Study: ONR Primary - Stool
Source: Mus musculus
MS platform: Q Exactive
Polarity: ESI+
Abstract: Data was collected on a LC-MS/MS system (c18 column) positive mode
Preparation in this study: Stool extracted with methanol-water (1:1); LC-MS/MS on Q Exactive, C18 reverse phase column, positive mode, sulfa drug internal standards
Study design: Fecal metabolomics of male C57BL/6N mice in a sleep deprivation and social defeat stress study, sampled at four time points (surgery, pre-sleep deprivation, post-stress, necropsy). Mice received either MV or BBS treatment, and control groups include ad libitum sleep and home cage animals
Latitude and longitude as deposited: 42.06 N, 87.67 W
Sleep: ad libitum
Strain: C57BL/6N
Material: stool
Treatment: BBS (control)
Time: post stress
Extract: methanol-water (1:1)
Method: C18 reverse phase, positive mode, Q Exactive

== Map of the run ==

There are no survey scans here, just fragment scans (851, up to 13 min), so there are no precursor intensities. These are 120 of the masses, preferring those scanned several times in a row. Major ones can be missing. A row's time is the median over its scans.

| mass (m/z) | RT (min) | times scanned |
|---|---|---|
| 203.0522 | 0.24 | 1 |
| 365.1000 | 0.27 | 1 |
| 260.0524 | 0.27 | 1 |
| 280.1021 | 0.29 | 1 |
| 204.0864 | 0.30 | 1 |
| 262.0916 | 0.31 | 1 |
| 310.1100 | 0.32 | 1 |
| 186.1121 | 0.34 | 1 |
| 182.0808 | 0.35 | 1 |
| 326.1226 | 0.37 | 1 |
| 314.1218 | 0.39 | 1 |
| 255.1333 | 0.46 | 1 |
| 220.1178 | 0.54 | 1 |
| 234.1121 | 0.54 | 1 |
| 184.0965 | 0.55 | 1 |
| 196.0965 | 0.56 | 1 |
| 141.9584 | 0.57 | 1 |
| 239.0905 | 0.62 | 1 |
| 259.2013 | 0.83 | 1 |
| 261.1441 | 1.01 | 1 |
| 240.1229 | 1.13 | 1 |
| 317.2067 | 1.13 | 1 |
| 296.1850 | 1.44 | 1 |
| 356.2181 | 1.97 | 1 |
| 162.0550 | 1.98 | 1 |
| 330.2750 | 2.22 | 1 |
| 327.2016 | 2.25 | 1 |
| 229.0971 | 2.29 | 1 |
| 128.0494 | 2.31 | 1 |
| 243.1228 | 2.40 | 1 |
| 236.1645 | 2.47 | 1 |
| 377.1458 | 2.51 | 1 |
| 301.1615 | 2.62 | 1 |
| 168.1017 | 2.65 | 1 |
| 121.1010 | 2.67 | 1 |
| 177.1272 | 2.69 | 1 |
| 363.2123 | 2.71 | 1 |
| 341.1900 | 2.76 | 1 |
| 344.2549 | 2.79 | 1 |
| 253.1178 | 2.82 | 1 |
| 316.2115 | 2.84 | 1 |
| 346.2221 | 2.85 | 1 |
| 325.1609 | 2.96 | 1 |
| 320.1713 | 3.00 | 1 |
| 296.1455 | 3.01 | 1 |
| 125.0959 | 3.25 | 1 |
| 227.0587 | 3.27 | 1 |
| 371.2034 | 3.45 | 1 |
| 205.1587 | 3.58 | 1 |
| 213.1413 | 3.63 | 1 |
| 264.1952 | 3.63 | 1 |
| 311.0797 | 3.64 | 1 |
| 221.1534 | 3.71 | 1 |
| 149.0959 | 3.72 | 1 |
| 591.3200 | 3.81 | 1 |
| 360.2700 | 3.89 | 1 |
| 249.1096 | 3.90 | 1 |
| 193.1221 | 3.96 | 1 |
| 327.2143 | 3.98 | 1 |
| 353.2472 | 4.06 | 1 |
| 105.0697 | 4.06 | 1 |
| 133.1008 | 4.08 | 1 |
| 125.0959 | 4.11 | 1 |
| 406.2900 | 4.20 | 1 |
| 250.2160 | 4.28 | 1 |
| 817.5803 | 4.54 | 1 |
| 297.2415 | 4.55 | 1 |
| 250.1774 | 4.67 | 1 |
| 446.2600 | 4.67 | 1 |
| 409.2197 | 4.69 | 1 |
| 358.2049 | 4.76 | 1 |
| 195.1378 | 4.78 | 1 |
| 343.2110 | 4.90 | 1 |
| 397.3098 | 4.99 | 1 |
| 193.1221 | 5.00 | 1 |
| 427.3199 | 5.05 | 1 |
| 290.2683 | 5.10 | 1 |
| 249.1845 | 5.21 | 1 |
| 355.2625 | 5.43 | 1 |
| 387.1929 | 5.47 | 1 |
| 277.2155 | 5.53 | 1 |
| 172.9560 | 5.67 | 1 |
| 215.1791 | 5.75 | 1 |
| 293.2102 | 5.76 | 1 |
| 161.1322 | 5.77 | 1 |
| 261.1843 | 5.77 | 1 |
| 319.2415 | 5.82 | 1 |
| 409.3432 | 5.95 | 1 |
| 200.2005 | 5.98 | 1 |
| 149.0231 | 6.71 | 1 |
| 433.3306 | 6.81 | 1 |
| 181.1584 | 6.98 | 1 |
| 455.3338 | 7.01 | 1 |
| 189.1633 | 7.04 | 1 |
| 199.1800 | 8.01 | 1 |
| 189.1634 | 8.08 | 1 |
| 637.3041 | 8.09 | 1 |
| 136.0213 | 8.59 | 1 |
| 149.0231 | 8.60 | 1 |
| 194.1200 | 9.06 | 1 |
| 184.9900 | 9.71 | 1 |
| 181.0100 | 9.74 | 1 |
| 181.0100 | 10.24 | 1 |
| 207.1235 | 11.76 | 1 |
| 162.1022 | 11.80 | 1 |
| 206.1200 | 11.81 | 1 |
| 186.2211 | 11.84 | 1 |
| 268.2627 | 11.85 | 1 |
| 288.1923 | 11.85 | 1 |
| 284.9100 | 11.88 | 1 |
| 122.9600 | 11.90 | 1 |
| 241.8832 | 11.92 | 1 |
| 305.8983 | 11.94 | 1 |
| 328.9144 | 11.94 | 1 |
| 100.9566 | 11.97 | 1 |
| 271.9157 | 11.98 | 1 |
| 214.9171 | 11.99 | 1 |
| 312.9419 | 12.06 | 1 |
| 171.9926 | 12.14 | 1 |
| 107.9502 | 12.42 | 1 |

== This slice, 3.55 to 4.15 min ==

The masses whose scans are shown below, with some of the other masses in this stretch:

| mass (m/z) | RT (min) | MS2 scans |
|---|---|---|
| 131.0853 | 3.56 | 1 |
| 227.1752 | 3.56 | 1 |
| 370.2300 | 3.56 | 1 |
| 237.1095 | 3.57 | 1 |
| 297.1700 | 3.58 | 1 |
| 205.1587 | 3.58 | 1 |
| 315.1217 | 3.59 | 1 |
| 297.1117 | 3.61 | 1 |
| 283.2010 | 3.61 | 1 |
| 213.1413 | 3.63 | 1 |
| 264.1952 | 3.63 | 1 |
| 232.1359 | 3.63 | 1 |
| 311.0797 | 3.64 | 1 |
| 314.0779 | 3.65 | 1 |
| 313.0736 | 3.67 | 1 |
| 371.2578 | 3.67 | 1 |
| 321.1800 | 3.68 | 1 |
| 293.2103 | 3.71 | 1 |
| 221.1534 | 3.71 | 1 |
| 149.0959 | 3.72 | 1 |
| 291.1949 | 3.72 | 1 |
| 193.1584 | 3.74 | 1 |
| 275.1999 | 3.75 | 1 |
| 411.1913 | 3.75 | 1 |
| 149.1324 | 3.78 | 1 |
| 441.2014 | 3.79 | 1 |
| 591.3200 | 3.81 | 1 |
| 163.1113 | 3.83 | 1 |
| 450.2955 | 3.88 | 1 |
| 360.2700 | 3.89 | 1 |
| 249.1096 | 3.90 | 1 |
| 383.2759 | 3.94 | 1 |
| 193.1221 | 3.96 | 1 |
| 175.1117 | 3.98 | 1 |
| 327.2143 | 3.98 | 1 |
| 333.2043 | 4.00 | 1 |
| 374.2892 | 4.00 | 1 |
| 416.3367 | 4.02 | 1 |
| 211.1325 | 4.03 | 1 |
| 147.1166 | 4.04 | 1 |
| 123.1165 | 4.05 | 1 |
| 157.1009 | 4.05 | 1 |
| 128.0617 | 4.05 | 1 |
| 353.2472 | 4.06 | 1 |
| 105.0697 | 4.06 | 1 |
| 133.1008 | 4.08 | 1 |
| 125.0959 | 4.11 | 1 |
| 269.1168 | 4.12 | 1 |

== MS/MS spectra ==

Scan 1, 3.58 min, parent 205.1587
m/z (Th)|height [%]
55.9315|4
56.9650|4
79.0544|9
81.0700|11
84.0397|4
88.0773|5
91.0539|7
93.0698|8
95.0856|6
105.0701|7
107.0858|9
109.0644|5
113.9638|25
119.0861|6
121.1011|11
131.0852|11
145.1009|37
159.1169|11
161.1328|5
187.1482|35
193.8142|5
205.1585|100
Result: The ion is C14H21O+. Estimated probability 1.00.
Peaks:
  79.0544: C6H7+ (C8H14O lost)
  81.0700: C6H9+ (C8H12O lost)
  91.0539: C7H7+ (C7H14O lost)
  93.0698: C7H9+ (C7H12O lost)
  95.0856: C7H11+ (C7H10O lost)
  105.0701: C8H9+ (C6H12O lost)
  107.0858: C8H11+ (C6H10O lost)
  109.0644: C7H9O+ (C7H12 lost)
  119.0861: C9H11+ (C5H10O lost)
  121.1011: C9H13+ (C5H8O lost)
  131.0852: C10H11+ (C4H10O lost)
  145.1009: C11H13+ (C3H8O lost)
  159.1169: C12H15+ (C2H6O lost)
  161.1328: C12H17+ (C2H4O lost)
  187.1482: C14H19+ (H2O lost)
  205.1585: C14H21O+ precursor

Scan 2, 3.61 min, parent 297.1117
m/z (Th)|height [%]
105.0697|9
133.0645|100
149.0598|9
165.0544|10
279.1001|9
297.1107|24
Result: Level 3: related to the [M+H-H2O]+ ion of Enterolactone, O=C1OCC(Cc2cccc(O)c2)C1Cc1cccc(O)c1, with +O (+15.9949 Da). That gives C18H17O4+. Suggests an extra oxygen (hydroxylated or oxidized form). The scaffold is a hypothesis.
Peaks:
  105.0697: C8H9+ (C10H8O4 lost)
  133.0645: C9H9O+ (C9H8O3 lost)
  149.0598: C9H9O2+ (C9H8O2 lost)
  165.0544: C9H9O3+ (C9H8O lost)
  297.1107: C18H17O4+ precursor

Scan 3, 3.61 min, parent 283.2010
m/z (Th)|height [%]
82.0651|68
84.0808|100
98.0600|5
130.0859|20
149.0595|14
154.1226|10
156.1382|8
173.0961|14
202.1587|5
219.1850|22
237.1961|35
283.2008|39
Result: The ion is C15H27N2O3+. Estimated probability 0.96. Likely class: Carboxylic acids and derivatives.
Peaks:
  82.0651: C5H8N+
  84.0808: C5H10N+ (C10H17NO3 lost)
  98.0600: C5H8NO+ (C10H19NO2 lost)
  130.0859: C6H12NO2+ (C9H15NO lost)
  149.0595: C9H9O2+
  154.1226: C9H16NO+ (C6H11NO2 lost)
  156.1382: C9H18NO+ (C6H9NO2 lost)
  173.0961: C12H13O+
  202.1587: C14H20N+
  219.1850: C14H23N2+ (CH2O2 + H2O lost)
  237.1961: C14H25N2O+ (CH2O2 lost)
  283.2008: C15H27N2O3+ precursor

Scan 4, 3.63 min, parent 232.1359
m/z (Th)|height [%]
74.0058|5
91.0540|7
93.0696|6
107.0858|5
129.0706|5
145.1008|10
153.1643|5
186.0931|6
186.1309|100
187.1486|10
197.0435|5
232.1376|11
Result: Likely formula C11H21NO2S ([M+H]+, ion C11H22NO2S+). Estimated probability 0.94. Likely class: Carboxylic acids and derivatives.
Structure candidates for C11H21NO2S [M+H]+, most likely first:
  2-heptyl-1,3-thiazolidine-4-carboxylic acid, CCCCCCCC1NC(C(=O)O)CS1 (35%)
  2-hexyl-1,3-thiazinane-4-carboxylic acid, CCCCCCC1NC(C(=O)O)CCS1 (3%)
  none of these (62%)
Peaks:
  74.0058: C2H4NS+ (C9H18O2 lost)
  91.0540: C7H7+
  93.0696: C7H9+
  107.0858: C8H11+
  145.1008: C11H13+
  153.1643: C11H21+ (HNO2S lost)
  186.1309: C10H20NS+ (CH2O2 lost)
  232.1376: C11H22NO2S+ precursor

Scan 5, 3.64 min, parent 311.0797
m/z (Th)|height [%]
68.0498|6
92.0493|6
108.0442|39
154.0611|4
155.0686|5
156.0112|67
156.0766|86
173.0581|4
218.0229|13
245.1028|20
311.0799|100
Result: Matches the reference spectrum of Sulfadimethoxine. Formula C12H14N4O4S, ion [M+H]+, structure COc1cc(NS(=O)(=O)c2ccc(N)cc2)nc(OC)n1.
Peaks:
  92.0493: C6H6N+
  108.0442: C6H6NO+
  154.0611: C6H8N3O2+ (C6H7NO2S lost)
  156.0112: C6H6NO2S+ (C6H9N3O2 lost)
  156.0766: C6H10N3O2+ (C6H5NO2S lost)
  218.0229: C6H8N3O4S+ (C6H7N lost)
  245.1028: C12H13N4O2+ (H2O2S lost)
  311.0799: C12H15N4O4S+ precursor

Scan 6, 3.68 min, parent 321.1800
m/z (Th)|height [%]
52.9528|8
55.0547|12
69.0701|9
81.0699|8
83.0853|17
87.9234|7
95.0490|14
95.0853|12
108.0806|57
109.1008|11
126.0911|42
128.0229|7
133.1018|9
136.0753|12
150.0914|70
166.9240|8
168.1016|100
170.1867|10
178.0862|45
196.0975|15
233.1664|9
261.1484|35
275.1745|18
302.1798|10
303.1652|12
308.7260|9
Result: Likely formula C17H24N2O4 ([M+H]+, ion C17H25N2O4+). Estimated probability 0.88.
Peaks:
  55.0547: C4H7+
  69.0701: C5H9+
  81.0699: C6H9+
  83.0853: C6H11+
  95.0490: C6H7O+
  95.0853: C7H11+
  108.0806: C7H10N+
  109.1008: C8H13+
  126.0911: C7H12NO+ (C10H13NO3 lost)
  133.1018: C10H13+ (C7H12N2O4 lost)
  136.0753: C8H10NO+ (C9H15NO3 lost)
  150.0914: C9H12NO+ (C8H13NO3 lost)
  168.1016: C9H14NO2+ (C8H11NO2 lost)
  178.0862: C10H12NO2+ (C7H13NO2 lost)
  196.0975: C10H14NO3+ (C7H11NO lost)
  261.1484: C16H21O3+ (CH4N2O lost)
  275.1745: C16H23N2O2+ (CH2O2 lost)

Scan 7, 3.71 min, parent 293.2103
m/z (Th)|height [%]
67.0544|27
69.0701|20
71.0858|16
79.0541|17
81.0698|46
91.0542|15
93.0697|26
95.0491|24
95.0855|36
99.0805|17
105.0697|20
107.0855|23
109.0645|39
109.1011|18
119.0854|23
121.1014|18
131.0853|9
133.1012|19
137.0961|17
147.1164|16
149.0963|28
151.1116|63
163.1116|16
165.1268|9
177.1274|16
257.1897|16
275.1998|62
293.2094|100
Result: The ion is C18H29O3+. Estimated probability 1.00.
Peaks:
  67.0544: C5H7+
  69.0701: C5H9+
  71.0858: C5H11+
  79.0541: C6H7+
  81.0698: C6H9+
  91.0542: C7H7+
  93.0697: C7H9+
  95.0491: C6H7O+ (C12H22O2 lost)
  95.0855: C7H11+ (C11H18O3 lost)
  99.0805: C6H11O+ (C12H18O2 lost)
  105.0697: C8H9+ (C10H20O3 lost)
  107.0855: C8H11+ (C10H18O3 lost)
  109.0645: C7H9O+ (C11H20O2 lost)
  109.1011: C8H13+ (C10H16O3 lost)
  119.0854: C9H11+ (C9H18O3 lost)
  121.1014: C9H13+ (C9H16O3 lost)
  131.0853: C10H11+ (C8H18O3 lost)
  133.1012: C10H13+ (C8H16O3 lost)
  137.0961: C9H13O+ (C9H16O2 lost)
  147.1164: C11H15+ (C7H14O3 lost)
  149.0963: C10H13O+ (C8H16O2 lost)
  151.1116: C10H15O+ (C8H14O2 lost)
  163.1116: C11H15O+ (C7H14O2 lost)
  165.1268: C11H17O+ (C7H12O2 lost)
  177.1274: C12H17O+ (C6H12O2 lost)
  257.1897: C18H25O+ (2 H2O lost)
  275.1998: C18H27O2+ (H2O lost)
  293.2094: C18H29O3+ precursor

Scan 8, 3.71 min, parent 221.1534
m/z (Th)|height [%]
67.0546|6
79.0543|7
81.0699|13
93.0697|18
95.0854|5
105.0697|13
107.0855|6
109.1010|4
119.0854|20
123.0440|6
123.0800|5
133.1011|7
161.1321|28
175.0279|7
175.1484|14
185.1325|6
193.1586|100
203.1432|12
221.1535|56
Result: The ion is C14H21O2+. Estimated probability 1.00.
Peaks:
  67.0546: C5H7+ (C9H14O2 lost)
  79.0543: C6H7+ (C8H14O2 lost)
  81.0699: C6H9+ (C8H12O2 lost)
  93.0697: C7H9+ (C7H12O2 lost)
  95.0854: C7H11+ (C7H10O2 lost)
  105.0697: C8H9+ (C6H12O2 lost)
  107.0855: C8H11+ (C6H10O2 lost)
  109.1010: C8H13+ (C6H8O2 lost)
  119.0854: C9H11+ (C5H10O2 lost)
  123.0440: C7H7O2+ (C7H14 lost)
  123.0800: C8H11O+ (C6H10O lost)
  133.1011: C10H13+ (C4H8O2 lost)
  161.1321: C12H17+ (C2H4O2 lost)
  175.1484: C13H19+ (CH2O2 lost)
  185.1325: C14H17+ (2 H2O lost)
  193.1586: C13H21O+ (CO lost)
  203.1432: C14H19O+ (H2O lost)
  221.1535: C14H21O2+ precursor

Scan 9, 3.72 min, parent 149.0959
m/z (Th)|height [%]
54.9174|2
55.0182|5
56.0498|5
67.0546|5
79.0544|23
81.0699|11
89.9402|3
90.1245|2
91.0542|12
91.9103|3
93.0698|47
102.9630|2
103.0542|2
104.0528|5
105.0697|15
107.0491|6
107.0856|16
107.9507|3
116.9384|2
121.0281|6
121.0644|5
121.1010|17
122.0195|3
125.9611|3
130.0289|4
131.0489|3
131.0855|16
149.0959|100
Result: The ion is C10H13O+. Estimated probability 1.00.
Peaks:
  55.0182: C3H3O+ (C7H10 lost)
  67.0546: C5H7+ (C5H6O lost)
  79.0544: C6H7+ (C4H6O lost)
  81.0699: C6H9+ (C4H4O lost)
  91.0542: C7H7+ (C3H6O lost)
  93.0698: C7H9+ (C3H4O lost)
  103.0542: C8H7+ (C2H6O lost)
  105.0697: C8H9+ (C2H4O lost)
  107.0491: C7H7O+ (C3H6 lost)
  107.0856: C8H11+ (C2H2O lost)
  121.0644: C8H9O+ (C2H4 lost)
  121.1010: C9H13+ (CO lost)
  131.0855: C10H11+ (H2O lost)
  149.0959: C10H13O+ precursor

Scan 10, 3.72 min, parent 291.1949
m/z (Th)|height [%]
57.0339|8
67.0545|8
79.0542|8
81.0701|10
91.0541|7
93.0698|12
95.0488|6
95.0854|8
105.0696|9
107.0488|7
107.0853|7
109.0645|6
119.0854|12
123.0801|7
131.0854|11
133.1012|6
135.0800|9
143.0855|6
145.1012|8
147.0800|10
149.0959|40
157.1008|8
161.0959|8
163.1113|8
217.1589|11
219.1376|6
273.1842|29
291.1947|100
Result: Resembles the [M+H-H2O]+ spectrum of FA 18:4;O (m/z 275.2006); the precursor differs by +O. That gives C18H27O3+. Treat the relationship as a lead only.
Peaks:
  57.0339: C3H5O+
  67.0545: C5H7+
  79.0542: C6H7+
  81.0701: C6H9+
  91.0541: C7H7+
  93.0698: C7H9+ (C11H18O3 lost)
  95.0488: C6H7O+ (C12H20O2 lost)
  95.0854: C7H11+ (C11H16O3 lost)
  105.0696: C8H9+ (C10H18O3 lost)
  107.0488: C7H7O+ (C11H20O2 lost)
  107.0853: C8H11+ (C10H16O3 lost)
  109.0645: C7H9O+ (C11H18O2 lost)
  119.0854: C9H11+ (C9H16O3 lost)
  123.0801: C8H11O+ (C10H16O2 lost)
  131.0854: C10H11+ (C8H16O3 lost)
  133.1012: C10H13+ (C8H14O3 lost)
  135.0800: C9H11O+ (C9H16O2 lost)
  143.0855: C11H11+ (C7H16O3 lost)
  145.1012: C11H13+ (C7H14O3 lost)
  147.0800: C10H11O+ (C8H16O2 lost)
  149.0959: C10H13O+ (C8H14O2 lost)
  157.1008: C12H13+ (C6H14O3 lost)
  161.0959: C11H13O+ (C7H14O2 lost)
  163.1113: C11H15O+ (C7H12O2 lost)
  273.1842: C18H25O2+ (H2O lost)
  291.1947: C18H27O3+ precursor

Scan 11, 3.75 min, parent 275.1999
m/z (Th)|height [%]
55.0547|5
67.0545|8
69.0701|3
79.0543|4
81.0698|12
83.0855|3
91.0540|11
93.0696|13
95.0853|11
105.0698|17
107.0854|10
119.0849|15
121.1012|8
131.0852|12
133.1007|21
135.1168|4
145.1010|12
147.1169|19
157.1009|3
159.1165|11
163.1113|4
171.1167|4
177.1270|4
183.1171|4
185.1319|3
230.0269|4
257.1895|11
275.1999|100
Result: The ion is C18H27O2+. Estimated probability 1.00. Likely class: Fatty Acyls.
Peaks:
  55.0547: C4H7+
  67.0545: C5H7+
  69.0701: C5H9+
  79.0543: C6H7+ (C12H20O2 lost)
  81.0698: C6H9+ (C12H18O2 lost)
  83.0855: C6H11+ (C12H16O2 lost)
  91.0540: C7H7+ (C11H20O2 lost)
  93.0696: C7H9+ (C11H18O2 lost)
  95.0853: C7H11+ (C11H16O2 lost)
  105.0698: C8H9+ (C10H18O2 lost)
  107.0854: C8H11+ (C10H16O2 lost)
  119.0849: C9H11+ (C9H16O2 lost)
  121.1012: C9H13+ (C9H14O2 lost)
  131.0852: C10H11+ (C8H16O2 lost)
  133.1007: C10H13+ (C8H14O2 lost)
  135.1168: C10H15+ (C8H12O2 lost)
  145.1010: C11H13+ (C7H14O2 lost)
  147.1169: C11H15+ (C7H12O2 lost)
  157.1009: C12H13+ (C6H14O2 lost)
  159.1165: C12H15+ (C6H12O2 lost)
  163.1113: C11H15O+ (C7H12O lost)
  171.1167: C13H15+ (C5H12O2 lost)
  177.1270: C12H17O+ (C6H10O lost)
  185.1319: C14H17+ (C4H10O2 lost)
  257.1895: C18H25O+ (H2O lost)
  275.1999: C18H27O2+ precursor

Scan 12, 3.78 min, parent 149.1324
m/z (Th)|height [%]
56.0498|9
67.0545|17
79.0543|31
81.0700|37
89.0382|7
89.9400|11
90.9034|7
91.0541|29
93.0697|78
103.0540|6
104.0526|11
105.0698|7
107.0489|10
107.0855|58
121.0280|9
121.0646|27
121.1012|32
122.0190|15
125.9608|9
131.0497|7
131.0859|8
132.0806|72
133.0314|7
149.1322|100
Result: The ion is C11H17+. Estimated probability 1.00.
Peaks:
  67.0545: C5H7+ (C6H10 lost)
  79.0543: C6H7+ (C5H10 lost)
  81.0700: C6H9+ (C5H8 lost)
  91.0541: C7H7+ (C4H10 lost)
  93.0697: C7H9+ (C4H8 lost)
  105.0698: C8H9+ (C3H8 lost)
  107.0855: C8H11+ (C3H6 lost)
  121.1012: C9H13+ (C2H4 lost)
  149.1322: C11H17+ precursor

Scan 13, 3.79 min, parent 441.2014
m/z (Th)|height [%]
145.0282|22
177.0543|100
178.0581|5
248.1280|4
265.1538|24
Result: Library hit: Diferuloyl putrescine; C24H28N2O6; [M+H]+; COc1cc(C=CC(=O)NCCCCNC(=O)C=Cc2ccc(O)c(OC)c2)ccc1O.
Peaks:
  145.0282: C9H5O2+
  177.0543: C10H9O3+ feruloyl acylium
  248.1280: C14H18NO3+ (C10H11NO3 lost)
  265.1538: C14H21N2O3+ (C10H8O3 lost)

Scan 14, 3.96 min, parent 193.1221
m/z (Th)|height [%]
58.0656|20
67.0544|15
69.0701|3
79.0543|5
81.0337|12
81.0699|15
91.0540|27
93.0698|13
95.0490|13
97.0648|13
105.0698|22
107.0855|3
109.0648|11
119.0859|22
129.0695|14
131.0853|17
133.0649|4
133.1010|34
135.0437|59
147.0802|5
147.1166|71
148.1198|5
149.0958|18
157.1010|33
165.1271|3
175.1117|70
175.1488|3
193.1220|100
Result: The ion is C12H17O2+. Estimated probability 1.00.
Peaks:
  67.0544: C5H7+ (C7H10O2 lost)
  69.0701: C5H9+ (C7H8O2 lost)
  79.0543: C6H7+ (C6H10O2 lost)
  81.0337: C5H5O+ (C7H12O lost)
  81.0699: C6H9+ (C6H8O2 lost)
  91.0540: C7H7+ (C5H10O2 lost)
  93.0698: C7H9+ (C5H8O2 lost)
  95.0490: C6H7O+ (C6H10O lost)
  97.0648: C6H9O+ (C6H8O lost)
  105.0698: C8H9+ (C4H8O2 lost)
  107.0855: C8H11+ (C4H6O2 lost)
  109.0648: C7H9O+ (C5H8O lost)
  119.0859: C9H11+ (C3H6O2 lost)
  129.0695: C10H9+
  131.0853: C10H11+ (C2H6O2 lost)
  133.0649: C9H9O+ (C3H8O lost)
  133.1010: C10H13+ (C2H4O2 lost)
  135.0437: C8H7O2+ (C4H10 lost)
  147.0802: C10H11O+ (C2H6O lost)
  147.1166: C11H15+ (CH2O2 lost)
  149.0958: C10H13O+ (C2H4O lost)
  157.1010: C12H13+ (2 H2O lost)
  165.1271: C11H17O+ (CO lost)
  175.1117: C12H15O+ (H2O lost)
  193.1220: C12H17O2+ precursor

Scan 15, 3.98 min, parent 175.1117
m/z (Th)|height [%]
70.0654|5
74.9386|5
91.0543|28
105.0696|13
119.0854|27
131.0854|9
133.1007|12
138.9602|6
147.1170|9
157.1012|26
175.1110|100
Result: Formula only (level 4): ion C12H15O+; adduct uncertain.
Peaks:
  91.0543: C7H7+ (C5H8O lost)
  105.0696: C8H9+ (C4H6O lost)
  119.0854: C9H11+ (C3H4O lost)
  131.0854: C10H11+ (C2H4O lost)
  133.1007: C10H13+ (C2H2O lost)
  147.1170: C11H15+ (CO lost)
  157.1012: C12H13+ (H2O lost)
  175.1110: C12H15O+ precursor

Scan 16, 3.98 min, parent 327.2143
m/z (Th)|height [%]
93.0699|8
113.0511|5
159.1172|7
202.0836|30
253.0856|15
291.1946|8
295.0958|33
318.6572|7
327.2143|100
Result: By mass alone: 159.1172 C12H15+, 93.0699 C7H9+. No confident formula. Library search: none.

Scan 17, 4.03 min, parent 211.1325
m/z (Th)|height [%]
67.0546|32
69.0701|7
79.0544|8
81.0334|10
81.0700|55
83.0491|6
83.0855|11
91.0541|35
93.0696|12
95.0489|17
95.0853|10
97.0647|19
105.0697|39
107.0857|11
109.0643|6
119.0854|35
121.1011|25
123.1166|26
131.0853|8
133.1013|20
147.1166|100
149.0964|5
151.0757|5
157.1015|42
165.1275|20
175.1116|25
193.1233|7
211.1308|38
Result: Tentatively the lipid FA 12:2;O2 (C12H20O4, [M+H-H2O]+). Estimated probability 0.50.
Peaks:
  67.0546: C5H7+ (C7H12O3 lost)
  69.0701: C5H9+ (C7H10O3 lost)
  79.0544: C6H7+ (C6H12O3 lost)
  81.0334: C5H5O+ (C7H14O2 lost)
  81.0700: C6H9+ (C6H10O3 lost)
  83.0491: C5H7O+ (C7H12O2 lost)
  83.0855: C6H11+ (C6H8O3 lost)
  91.0541: C7H7+ (C5H12O3 lost)
  93.0696: C7H9+ (C5H10O3 lost)
  95.0489: C6H7O+ (C6H12O2 lost)
  95.0853: C7H11+ (C5H8O3 lost)
  97.0647: C6H9O+ (C6H10O2 lost)
  105.0697: C8H9+ (C4H10O3 lost)
  107.0857: C8H11+ (C4H8O3 lost)
  109.0643: C7H9O+ (C5H10O2 lost)
  119.0854: C9H11+ (C3H8O3 lost)
  121.1011: C9H13+ (C3H6O3 lost)
  123.1166: C9H15+ (C3H4O3 lost)
  131.0853: C10H11+
  133.1013: C10H13+ (C2H6O3 lost)
  147.1166: C11H15+ (CH2O2 + H2O lost)
  149.0964: C10H13O+ (C2H6O2 lost)
  151.0757: C9H11O2+ (C3H8O lost)
  157.1015: C12H13+ (3 H2O lost)
  165.1275: C11H17O+ (CH2O2 lost)
  175.1116: C12H15O+ (2 H2O lost)
  211.1308: C12H19O3+ precursor

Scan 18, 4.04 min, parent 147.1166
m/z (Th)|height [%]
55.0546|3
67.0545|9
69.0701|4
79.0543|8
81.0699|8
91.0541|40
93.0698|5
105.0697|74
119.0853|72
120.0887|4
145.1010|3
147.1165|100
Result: The ion is C11H15+. Possibly formed in the source. Estimated probability 1.00.
Peaks:
  55.0546: C4H7+ (C7H8 lost)
  67.0545: C5H7+ (C6H8 lost)
  69.0701: C5H9+ (C6H6 lost)
  79.0543: C6H7+ (C5H8 lost)
  81.0699: C6H9+ (C5H6 lost)
  91.0541: C7H7+ (C4H8 lost)
  93.0698: C7H9+ (C4H6 lost)
  105.0697: C8H9+ (C3H6 lost)
  119.0853: C9H11+ (C2H4 lost)
  147.1165: C11H15+ precursor

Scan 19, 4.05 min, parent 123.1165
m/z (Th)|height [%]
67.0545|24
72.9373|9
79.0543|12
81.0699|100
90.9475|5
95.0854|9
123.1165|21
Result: The ion is C9H15+. Possibly formed in the source. Estimated probability 1.00.
Peaks:
  67.0545: C5H7+ (C4H8 lost)
  79.0543: C6H7+ (C3H8 lost)
  81.0699: C6H9+ (C3H6 lost)
  95.0854: C7H11+ (C2H4 lost)
  123.1165: C9H15+ precursor

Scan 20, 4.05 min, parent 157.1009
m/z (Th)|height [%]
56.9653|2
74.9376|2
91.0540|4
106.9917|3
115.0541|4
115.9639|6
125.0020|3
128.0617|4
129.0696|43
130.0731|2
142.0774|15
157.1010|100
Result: The ion is C12H13+. Possibly formed in the source. Estimated probability 1.00.
Peaks:
  91.0540: C7H7+ (C5H6 lost)
  115.0541: C9H7+ (C3H6 lost)
  129.0696: C10H9+ (C2H4 lost)
  142.0774: C11H10+•
  157.1010: C12H13+ precursor

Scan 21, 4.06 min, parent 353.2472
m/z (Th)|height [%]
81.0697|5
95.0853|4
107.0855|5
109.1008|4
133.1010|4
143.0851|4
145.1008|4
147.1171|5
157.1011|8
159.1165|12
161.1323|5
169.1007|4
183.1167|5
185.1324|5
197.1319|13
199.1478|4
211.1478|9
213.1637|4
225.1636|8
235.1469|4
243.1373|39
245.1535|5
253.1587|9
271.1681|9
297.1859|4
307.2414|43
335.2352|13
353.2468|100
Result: The ion is C24H33O2+. Estimated probability 1.00. Likely class: Steroids and steroid derivatives.
Peaks:
  81.0697: C6H9+
  95.0853: C7H11+
  107.0855: C8H11+
  109.1008: C8H13+
  133.1010: C10H13+
  143.0851: C11H11+
  145.1008: C11H13+
  147.1171: C11H15+
  157.1011: C12H13+ (C12H20O2 lost)
  159.1165: C12H15+ (C12H18O2 lost)
  161.1323: C12H17+ (C12H16O2 lost)
  169.1007: C13H13+ (C11H20O2 lost)
  183.1167: C14H15+ (C10H18O2 lost)
  185.1324: C14H17+ (C10H16O2 lost)
  197.1319: C15H17+ (C9H16O2 lost)
  199.1478: C15H19+ (C9H14O2 lost)
  211.1478: C16H19+ (C8H14O2 lost)
  213.1637: C16H21+ (C8H12O2 lost)
  225.1636: C17H21+ (C7H12O2 lost)
  235.1469: C18H19+ (C6H14O2 lost)
  243.1373: C16H19O2+ (C8H14 lost)
  245.1535: C16H21O2+ (C8H12 lost)
  253.1587: C18H21O+ (C6H12O lost)
  271.1681: C18H23O2+ (C6H10 lost)
  307.2414: C23H31+ (CH2O2 lost)
  353.2468: C24H33O2+ precursor

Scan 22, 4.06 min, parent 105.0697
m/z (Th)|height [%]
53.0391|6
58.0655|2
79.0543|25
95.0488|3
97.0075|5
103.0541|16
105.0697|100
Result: The ion is C8H9+. Estimated probability 1.00.
Peaks:
  53.0391: C4H5+ (C4H4 lost)
  79.0543: C6H7+ (C2H2 lost)
  105.0697: C8H9+ precursor

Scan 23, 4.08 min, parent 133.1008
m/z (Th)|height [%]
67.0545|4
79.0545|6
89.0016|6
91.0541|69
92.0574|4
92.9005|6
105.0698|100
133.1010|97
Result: The ion is C10H13+. Estimated probability 1.00.
Peaks:
  67.0545: C5H7+ (C5H6 lost)
  79.0545: C6H7+ (C4H6 lost)
  91.0541: C7H7+ (C3H6 lost)
  105.0698: C8H9+ (C2H4 lost)
  133.1010: C10H13+ precursor

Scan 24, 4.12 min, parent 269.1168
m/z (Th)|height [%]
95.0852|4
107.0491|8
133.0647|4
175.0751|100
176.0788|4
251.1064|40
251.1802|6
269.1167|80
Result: The ion is C17H17O3+. Estimated probability 1.00.
Peaks:
  95.0852: C7H11+ (C10H6O3 lost)
  107.0491: C7H7O+ (C10H10O2 lost)
  133.0647: C9H9O+ (C8H8O2 lost)
  175.0751: C11H11O2+ (C6H6O lost)
  251.1064: C17H15O2+ (H2O lost)
  269.1167: C17H17O3+ precursor

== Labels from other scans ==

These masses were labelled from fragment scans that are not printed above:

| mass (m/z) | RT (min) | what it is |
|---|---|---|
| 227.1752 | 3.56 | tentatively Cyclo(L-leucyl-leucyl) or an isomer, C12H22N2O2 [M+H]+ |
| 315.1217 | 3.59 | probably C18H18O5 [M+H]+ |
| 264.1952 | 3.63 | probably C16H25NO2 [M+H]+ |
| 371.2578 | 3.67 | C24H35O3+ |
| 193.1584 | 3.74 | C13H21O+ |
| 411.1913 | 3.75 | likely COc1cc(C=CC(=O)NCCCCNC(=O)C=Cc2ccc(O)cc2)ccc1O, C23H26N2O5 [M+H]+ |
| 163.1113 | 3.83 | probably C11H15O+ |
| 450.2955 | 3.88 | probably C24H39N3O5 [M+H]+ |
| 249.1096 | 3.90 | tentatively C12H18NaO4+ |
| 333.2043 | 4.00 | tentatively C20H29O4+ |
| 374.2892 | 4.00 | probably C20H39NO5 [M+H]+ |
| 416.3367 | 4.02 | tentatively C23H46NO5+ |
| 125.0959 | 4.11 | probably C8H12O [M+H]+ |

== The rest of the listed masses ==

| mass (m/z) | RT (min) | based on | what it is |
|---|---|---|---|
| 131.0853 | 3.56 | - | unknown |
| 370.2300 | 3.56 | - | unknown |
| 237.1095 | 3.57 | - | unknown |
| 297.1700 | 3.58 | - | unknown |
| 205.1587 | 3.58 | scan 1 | C14H21O+ |
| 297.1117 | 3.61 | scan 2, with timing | probably [M+H-H2O]+ of the molecule that gives 315.1217 (C18H18O5) |
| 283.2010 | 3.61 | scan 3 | C15H27N2O3+ |
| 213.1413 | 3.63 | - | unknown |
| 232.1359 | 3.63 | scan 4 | probably C11H21NO2S [M+H]+ |
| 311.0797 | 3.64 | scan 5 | putatively Sulfadimethoxine, C12H14N4O4S [M+H]+, often an added standard |
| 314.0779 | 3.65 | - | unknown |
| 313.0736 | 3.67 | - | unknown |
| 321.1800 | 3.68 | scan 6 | probably C17H24N2O4 [M+H]+ |
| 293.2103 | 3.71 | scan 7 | C18H29O3+ |
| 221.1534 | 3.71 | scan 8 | C14H21O2+ |
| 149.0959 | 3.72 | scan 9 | C10H13O+ |
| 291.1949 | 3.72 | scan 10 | C18H27O3+ |
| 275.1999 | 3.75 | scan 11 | C18H27O2+ |
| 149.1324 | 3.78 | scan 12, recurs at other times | C11H17+ (perhaps background, or a peak's tail) |
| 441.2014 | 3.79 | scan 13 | putatively Diferuloyl putrescine, C24H28N2O6 [M+H]+ |
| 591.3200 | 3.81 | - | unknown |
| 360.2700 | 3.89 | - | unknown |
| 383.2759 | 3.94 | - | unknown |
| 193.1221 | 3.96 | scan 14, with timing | probably [M+H-2H2O]+ of the molecule that gives 211.1325 (tentatively FA 12:2;O2) |
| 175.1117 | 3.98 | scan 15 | C12H15O+ |
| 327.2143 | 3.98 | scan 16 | unknown |
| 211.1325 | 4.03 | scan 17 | tentatively FA 12:2;O2, C12H20O4 [M+H-H2O]+ |
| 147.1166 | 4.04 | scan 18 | C11H15+ |
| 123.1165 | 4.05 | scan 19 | C9H15+ |
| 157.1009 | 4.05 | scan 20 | C12H13+ |
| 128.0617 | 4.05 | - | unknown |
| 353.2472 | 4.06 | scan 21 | C24H33O2+ |
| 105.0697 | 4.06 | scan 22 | C8H9+ |
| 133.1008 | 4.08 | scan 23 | C10H13+ |
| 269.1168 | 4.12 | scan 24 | C17H17O3+ |

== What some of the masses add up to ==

- At 3.59 min, 2 masses probably come from one molecule, C18H18O5: 315.1217 [M+H]+ and 297.1117 [M+H-H2O]+.
- At 4.03 min, 2 masses probably come from one molecule, tentatively FA 12:2;O2 (C12H20O4): 211.1325 [M+H-H2O]+ and 193.1221 [M+H-2H2O]+.